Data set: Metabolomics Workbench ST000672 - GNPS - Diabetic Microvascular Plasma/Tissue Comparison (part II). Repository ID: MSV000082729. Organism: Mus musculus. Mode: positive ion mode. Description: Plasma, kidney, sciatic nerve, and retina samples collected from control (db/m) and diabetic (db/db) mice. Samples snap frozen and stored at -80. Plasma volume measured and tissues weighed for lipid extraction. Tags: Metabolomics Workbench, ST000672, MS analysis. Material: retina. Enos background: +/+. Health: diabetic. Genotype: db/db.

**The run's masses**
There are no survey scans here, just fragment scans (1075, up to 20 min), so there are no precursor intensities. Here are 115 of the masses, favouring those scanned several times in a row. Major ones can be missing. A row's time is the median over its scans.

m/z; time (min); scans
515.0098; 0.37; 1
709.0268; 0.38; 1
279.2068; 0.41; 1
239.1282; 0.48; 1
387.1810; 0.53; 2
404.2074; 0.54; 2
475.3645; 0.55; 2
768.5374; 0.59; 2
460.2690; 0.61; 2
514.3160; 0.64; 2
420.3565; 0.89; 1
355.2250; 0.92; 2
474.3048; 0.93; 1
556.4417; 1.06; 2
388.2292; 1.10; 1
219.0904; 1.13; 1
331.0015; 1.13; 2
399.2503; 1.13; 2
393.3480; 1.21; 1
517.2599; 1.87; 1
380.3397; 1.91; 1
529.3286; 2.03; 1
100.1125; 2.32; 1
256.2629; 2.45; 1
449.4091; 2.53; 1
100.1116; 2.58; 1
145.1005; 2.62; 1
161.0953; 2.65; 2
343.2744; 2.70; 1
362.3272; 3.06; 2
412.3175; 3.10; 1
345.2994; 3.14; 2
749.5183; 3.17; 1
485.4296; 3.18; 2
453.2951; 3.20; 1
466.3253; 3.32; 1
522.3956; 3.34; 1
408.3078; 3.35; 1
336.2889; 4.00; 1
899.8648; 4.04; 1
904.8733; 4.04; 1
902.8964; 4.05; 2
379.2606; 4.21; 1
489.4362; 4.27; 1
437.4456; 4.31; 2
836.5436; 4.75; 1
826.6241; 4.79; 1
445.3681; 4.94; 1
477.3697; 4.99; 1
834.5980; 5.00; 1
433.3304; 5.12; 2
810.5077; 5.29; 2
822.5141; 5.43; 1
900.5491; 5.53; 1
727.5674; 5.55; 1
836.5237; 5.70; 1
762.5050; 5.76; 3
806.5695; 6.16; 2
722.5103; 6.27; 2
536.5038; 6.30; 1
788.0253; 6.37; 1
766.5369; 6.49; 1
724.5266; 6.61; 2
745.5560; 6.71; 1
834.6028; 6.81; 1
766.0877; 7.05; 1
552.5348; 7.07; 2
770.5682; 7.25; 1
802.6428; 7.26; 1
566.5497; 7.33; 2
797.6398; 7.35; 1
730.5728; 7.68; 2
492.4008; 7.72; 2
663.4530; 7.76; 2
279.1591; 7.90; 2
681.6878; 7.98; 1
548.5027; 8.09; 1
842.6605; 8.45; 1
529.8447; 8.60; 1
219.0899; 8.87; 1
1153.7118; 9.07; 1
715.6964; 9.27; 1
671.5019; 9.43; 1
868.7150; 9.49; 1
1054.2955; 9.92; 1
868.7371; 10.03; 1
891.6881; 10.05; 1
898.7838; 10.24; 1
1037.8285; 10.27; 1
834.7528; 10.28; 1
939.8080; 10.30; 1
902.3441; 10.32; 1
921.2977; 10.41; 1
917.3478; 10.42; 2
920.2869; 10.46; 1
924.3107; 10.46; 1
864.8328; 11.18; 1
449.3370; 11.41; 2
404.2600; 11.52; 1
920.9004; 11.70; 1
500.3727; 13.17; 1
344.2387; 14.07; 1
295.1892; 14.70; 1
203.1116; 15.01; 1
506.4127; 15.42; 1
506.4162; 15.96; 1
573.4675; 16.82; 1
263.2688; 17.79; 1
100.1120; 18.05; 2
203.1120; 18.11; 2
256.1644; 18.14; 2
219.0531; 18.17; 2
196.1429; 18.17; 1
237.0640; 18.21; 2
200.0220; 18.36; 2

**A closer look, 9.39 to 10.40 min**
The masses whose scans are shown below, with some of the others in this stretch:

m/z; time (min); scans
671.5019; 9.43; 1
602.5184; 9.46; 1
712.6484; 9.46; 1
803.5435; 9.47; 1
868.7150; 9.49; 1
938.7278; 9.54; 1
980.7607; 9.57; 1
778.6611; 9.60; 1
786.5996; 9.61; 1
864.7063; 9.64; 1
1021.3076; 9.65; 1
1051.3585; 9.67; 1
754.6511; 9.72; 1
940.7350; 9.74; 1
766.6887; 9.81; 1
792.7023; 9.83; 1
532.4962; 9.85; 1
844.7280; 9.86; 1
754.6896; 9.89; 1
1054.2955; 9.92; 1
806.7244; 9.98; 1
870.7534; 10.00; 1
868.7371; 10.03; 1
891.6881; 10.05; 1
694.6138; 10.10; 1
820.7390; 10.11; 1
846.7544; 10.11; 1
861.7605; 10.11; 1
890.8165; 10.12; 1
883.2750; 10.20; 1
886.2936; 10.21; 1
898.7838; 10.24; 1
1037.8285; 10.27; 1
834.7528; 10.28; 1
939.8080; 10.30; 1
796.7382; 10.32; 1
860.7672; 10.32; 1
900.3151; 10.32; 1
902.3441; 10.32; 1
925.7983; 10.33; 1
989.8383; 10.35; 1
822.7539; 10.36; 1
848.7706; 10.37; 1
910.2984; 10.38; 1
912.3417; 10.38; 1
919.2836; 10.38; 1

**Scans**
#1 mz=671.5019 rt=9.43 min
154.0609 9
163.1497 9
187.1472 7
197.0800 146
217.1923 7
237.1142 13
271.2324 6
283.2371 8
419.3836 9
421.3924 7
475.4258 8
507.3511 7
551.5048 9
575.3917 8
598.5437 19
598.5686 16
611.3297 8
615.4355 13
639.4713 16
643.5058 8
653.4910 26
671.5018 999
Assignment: Mass differences fit H2O to 653.4910. By mass alone: 154.0609 C6H8N3O2+. Ranked ion formulas (unconfirmed): C40H67N2O6+ 0.32.

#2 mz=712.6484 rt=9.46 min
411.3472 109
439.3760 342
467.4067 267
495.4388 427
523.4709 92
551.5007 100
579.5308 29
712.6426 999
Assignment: Best ion formula, uncertain: C43H86NO6+.
Fragment ions: m/z 411.3472 C25H47O4+; m/z 439.3760 C27H51O4+; m/z 467.4067 C29H55O4+; m/z 495.4388 C31H59O4+; m/z 523.4709 C33H63O4+; m/z 551.5007 C35H67O4+; m/z 712.6426 precursor

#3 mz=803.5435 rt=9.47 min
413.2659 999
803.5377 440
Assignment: Best ion formula, uncertain: C48H76NaO8+. Class: Steroids and steroid derivatives.
Fragment ions: m/z 413.2659 C24H38NaO4+; m/z 803.5377 precursor

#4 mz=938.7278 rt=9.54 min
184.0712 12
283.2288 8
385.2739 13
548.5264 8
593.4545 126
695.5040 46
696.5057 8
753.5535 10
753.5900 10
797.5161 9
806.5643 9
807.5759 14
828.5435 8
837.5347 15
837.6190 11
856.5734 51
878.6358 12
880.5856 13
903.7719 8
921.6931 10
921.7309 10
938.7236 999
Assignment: Best ion formula, uncertain: C61H96NO6+.
Fragment ions: m/z 385.2739 C25H37O3+; m/z 593.4545 C39H61O4+; m/z 695.5040 C47H67O4+; m/z 807.5759 C53H77NO5+•; m/z 921.6931 C61H93O6+ (NH3 lost); m/z 938.7236 precursor

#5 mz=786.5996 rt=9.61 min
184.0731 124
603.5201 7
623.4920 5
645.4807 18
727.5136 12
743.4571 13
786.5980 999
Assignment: Fragments are those of a phosphatidylcholine. Mass fits PC 36:2, C44H84NO8P, as [M+H]+.
Fragment ions: m/z 184.0731 C5H15NO4P+; m/z 786.5980 precursor

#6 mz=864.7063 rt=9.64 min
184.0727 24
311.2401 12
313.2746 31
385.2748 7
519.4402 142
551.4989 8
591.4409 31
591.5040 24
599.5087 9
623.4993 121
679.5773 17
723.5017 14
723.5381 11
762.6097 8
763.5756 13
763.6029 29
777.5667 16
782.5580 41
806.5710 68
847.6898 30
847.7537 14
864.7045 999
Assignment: Ion formula C53H95NNaO6+; adduct and structure open. Another ion of the same compound would help confirm this.
Fragment ions: m/z 313.2746 C19H37O3+; m/z 385.2748 C25H37O3+; m/z 551.4989 C33H68NaO4+; m/z 591.4409 C37H60NaO4+; m/z 623.4993 C39H68NaO4+; m/z 679.5773 C41H77NO6+•; m/z 864.7045 precursor

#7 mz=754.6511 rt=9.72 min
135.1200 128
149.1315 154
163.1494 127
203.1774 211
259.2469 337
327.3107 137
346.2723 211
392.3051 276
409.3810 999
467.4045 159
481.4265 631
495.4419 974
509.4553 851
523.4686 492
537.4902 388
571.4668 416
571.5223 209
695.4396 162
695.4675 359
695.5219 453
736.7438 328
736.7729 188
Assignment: No annotation.

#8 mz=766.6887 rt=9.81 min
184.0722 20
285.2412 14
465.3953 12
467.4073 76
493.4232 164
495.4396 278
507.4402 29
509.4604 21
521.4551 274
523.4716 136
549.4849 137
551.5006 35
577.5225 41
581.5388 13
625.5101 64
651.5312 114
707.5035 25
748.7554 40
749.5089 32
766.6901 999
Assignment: Level 3: TG 44:1 | C47H88O6 | [M+NH4]+.
Fragment ions: m/z 285.2412 C17H33O3+; m/z 465.3953 C29H53O4+; m/z 467.4073 C29H55O4+; m/z 493.4232 C31H57O4+; m/z 495.4396 C31H59O4+; m/z 507.4402 C32H59O4+; m/z 521.4551 C33H61O4+; m/z 523.4716 C33H63O4+; m/z 549.4849 C35H65O4+; m/z 551.5006 C35H67O4+; m/z 577.5225 C37H69O4+; m/z 766.6901 precursor

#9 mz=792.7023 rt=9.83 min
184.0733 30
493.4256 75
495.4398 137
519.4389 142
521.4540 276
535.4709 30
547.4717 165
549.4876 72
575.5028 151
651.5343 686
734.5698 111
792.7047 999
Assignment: Lipid: TG 46:2 (C49H90O6, [M+NH4]+).
Fragment ions: m/z 493.4256 C31H57O4+; m/z 495.4398 C31H59O4+; m/z 519.4389 C33H59O4+; m/z 521.4540 C33H61O4+; m/z 535.4709 C34H63O4+; m/z 547.4717 C35H63O4+; m/z 549.4876 C35H65O4+; m/z 575.5028 C37H67O4+; m/z 792.7047 precursor

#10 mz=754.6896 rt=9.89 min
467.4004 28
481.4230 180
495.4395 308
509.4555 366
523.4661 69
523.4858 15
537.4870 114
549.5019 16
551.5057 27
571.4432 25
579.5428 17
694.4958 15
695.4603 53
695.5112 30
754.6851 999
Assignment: Level 3: TG 43:0 | C46H88O6 | [M+NH4]+.
Fragment ions: m/z 481.4230 C30H57O4+; m/z 495.4395 C31H59O4+; m/z 509.4555 C32H61O4+; m/z 537.4870 C34H65O4+; m/z 551.5057 C35H67O4+; m/z 754.6851 precursor

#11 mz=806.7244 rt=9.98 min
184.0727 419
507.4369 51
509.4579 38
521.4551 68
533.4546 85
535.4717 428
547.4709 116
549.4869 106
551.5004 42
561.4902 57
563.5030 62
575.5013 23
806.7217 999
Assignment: [M+NH4]+ of TG 47:2, C50H92O6 (rule-based lipid annotation).
Fragment ions: m/z 509.4579 C32H61O4+; m/z 521.4551 C33H61O4+; m/z 533.4546 C34H61O4+; m/z 535.4717 C34H63O4+; m/z 547.4709 C35H63O4+; m/z 549.4869 C35H65O4+; m/z 551.5004 C35H67O4+; m/z 561.4902 C36H65O4+; m/z 563.5030 C36H67O4+; m/z 575.5013 C37H67O4+; m/z 806.7217 precursor

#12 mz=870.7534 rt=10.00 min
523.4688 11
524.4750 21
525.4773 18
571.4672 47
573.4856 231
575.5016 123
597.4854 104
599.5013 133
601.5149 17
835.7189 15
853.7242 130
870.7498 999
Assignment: Lipid: TG 52:5 (C55H96O6, [M+NH4]+).
Fragment ions: m/z 573.4856 C37H65O4+; m/z 575.5016 C37H67O4+; m/z 597.4854 C39H65O4+; m/z 599.5013 C39H67O4+; m/z 835.7189 C55H95O5+ (H2O + NH3 lost); m/z 853.7242 C55H97O6+ (NH3 lost); m/z 870.7498 precursor

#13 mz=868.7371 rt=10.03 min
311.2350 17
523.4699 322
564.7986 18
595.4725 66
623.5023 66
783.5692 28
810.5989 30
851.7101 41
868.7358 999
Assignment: triacylglycerol; TG 52:6; C55H94O6; [M+NH4]+.
Fragment ions: m/z 523.4699 C33H63O4+; m/z 595.4725 C39H63O4+; m/z 623.5023 C41H67O4+; m/z 851.7101 C55H95O6+ (NH3 lost); m/z 868.7358 precursor

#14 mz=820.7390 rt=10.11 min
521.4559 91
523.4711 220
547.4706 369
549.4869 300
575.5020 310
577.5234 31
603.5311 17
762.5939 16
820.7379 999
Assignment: Lipid: TG 48:2 (C51H94O6, [M+NH4]+).
Fragment ions: m/z 521.4559 C33H61O4+; m/z 523.4711 C33H63O4+; m/z 547.4706 C35H63O4+; m/z 549.4869 C35H65O4+; m/z 575.5020 C37H67O4+; m/z 820.7379 precursor

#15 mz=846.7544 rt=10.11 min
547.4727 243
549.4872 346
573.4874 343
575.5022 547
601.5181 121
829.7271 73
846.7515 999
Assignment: Lipid: TG 50:3 (C53H96O6, [M+NH4]+).
Fragment ions: m/z 547.4727 C35H63O4+; m/z 549.4872 C35H65O4+; m/z 573.4874 C37H65O4+; m/z 575.5022 C37H67O4+; m/z 601.5181 C39H69O4+; m/z 829.7271 C53H97O6+ (NH3 lost); m/z 846.7515 precursor

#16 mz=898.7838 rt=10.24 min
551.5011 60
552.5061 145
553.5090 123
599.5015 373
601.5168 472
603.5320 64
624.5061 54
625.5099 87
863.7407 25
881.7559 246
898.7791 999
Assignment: Precursor ion composition C57H104NO6+; no structure assigned.
Fragment ions: m/z 551.5011 C35H67O4+; m/z 599.5015 C39H67O4+; m/z 601.5168 C39H69O4+; m/z 603.5320 C39H71O4+; m/z 625.5099 C40H67NO4+•; m/z 881.7559 C57H101O6+ (NH3 lost); m/z 898.7791 precursor

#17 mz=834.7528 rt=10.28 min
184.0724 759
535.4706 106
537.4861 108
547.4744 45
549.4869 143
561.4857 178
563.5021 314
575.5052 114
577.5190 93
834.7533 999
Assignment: triacylglycerol; TG 49:2; C52H96O6; [M+NH4]+.
Fragment ions: m/z 535.4706 C34H63O4+; m/z 537.4861 C34H65O4+; m/z 547.4744 C35H63O4+; m/z 549.4869 C35H65O4+; m/z 561.4857 C36H65O4+; m/z 563.5021 C36H67O4+; m/z 575.5052 C37H67O4+; m/z 577.5190 C37H69O4+; m/z 834.7533 precursor

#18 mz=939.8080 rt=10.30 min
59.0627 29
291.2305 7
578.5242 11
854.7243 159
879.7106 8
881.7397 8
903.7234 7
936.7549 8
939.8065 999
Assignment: Best ion formula, uncertain: C59H107N2O6+. Another ion of the same compound would help confirm this.
Fragment ions: m/z 291.2305 C19H31O2+; m/z 854.7243 C54H96NO6+ (C5H11N lost); m/z 939.8065 precursor

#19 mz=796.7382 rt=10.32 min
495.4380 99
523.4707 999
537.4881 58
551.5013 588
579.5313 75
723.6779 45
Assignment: Level 3: TG 46:0 | C49H94O6 | [M+NH4]+.
Fragment ions: m/z 495.4380 C31H59O4+; m/z 523.4707 C33H63O4+; m/z 537.4881 C34H65O4+; m/z 551.5013 C35H67O4+; m/z 579.5313 C37H71O4+

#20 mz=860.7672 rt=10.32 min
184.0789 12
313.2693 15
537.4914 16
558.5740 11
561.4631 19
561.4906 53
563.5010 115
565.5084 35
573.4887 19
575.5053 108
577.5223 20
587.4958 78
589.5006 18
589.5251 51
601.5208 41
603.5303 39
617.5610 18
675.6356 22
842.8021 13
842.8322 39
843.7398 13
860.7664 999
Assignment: Ion formula C54H102NO6+; adduct and structure open. Class: Glycerolipids.
Fragment ions: m/z 561.4906 C36H65O4+; m/z 563.5010 C36H67O4+; m/z 573.4887 C37H65O4+; m/z 575.5053 C37H67O4+; m/z 577.5223 C37H69O4+; m/z 601.5208 C39H69O4+; m/z 843.7398 C54H99O6+ (NH3 lost); m/z 860.7664 precursor

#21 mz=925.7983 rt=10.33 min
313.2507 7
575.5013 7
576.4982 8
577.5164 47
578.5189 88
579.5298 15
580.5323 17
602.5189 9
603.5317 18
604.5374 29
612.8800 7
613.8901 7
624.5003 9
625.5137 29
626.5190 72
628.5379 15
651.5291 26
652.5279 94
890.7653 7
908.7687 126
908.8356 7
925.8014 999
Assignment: Ion formula C59H106NO6+; adduct and structure open. Class: Glycerolipids. What was isolated is the M+1 isotope of that ion.

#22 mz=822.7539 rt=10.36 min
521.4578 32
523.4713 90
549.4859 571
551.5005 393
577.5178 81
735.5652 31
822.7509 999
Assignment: [M+NH4]+ of TG 48:1, C51H96O6 (rule-based lipid annotation).
Fragment ions: m/z 521.4578 C33H61O4+; m/z 523.4713 C33H63O4+; m/z 549.4859 C35H65O4+; m/z 551.5005 C35H67O4+; m/z 577.5178 C37H69O4+; m/z 822.7509 precursor

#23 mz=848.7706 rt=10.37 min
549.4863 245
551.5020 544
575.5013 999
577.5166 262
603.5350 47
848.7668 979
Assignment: Lipid: TG 50:2 (C53H98O6, [M+NH4]+).
Fragment ions: m/z 549.4863 C35H65O4+; m/z 551.5020 C35H67O4+; m/z 575.5013 C37H67O4+; m/z 577.5166 C37H69O4+; m/z 603.5350 C39H71O4+; m/z 848.7668 precursor

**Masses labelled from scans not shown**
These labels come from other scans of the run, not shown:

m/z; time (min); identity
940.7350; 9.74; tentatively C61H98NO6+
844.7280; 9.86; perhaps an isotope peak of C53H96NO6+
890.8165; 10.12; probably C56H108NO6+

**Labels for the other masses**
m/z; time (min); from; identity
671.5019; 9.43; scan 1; no label
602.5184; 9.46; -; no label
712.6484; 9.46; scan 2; tentatively C43H86NO6+
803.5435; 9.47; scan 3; tentatively C48H76NaO8+
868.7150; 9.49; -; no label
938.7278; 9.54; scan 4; tentatively C61H96NO6+
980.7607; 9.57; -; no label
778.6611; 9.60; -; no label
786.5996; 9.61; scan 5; PC 36:2, C44H84NO8P [M+H]+
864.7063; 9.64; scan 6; probably C53H95NNaO6+
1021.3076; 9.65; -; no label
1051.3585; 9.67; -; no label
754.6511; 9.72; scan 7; no label
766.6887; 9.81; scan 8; TG 44:1, C47H88O6 [M+NH4]+
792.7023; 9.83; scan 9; TG 46:2, C49H90O6 [M+NH4]+
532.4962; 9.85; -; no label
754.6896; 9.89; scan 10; TG 43:0, C46H88O6 [M+NH4]+
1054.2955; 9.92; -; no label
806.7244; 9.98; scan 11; TG 47:2, C50H92O6 [M+NH4]+
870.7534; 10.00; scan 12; TG 52:5, C55H96O6 [M+NH4]+
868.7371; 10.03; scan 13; TG 52:6, C55H94O6 [M+NH4]+
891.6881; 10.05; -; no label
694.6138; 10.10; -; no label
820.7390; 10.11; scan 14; TG 48:2, C51H94O6 [M+NH4]+
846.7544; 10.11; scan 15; TG 50:3, C53H96O6 [M+NH4]+
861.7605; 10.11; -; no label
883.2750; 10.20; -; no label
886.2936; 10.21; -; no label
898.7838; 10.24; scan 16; C57H104NO6+
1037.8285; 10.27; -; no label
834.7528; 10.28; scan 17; TG 49:2, C52H96O6 [M+NH4]+
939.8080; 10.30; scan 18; tentatively C59H107N2O6+
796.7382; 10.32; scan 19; TG 46:0, C49H94O6 [M+NH4]+
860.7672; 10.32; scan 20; C54H102NO6+
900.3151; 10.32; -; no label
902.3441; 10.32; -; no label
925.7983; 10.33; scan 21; perhaps an isotope peak of C59H106NO6+
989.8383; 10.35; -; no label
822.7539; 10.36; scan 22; TG 48:1, C51H96O6 [M+NH4]+
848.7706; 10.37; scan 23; TG 50:2, C53H98O6 [M+NH4]+
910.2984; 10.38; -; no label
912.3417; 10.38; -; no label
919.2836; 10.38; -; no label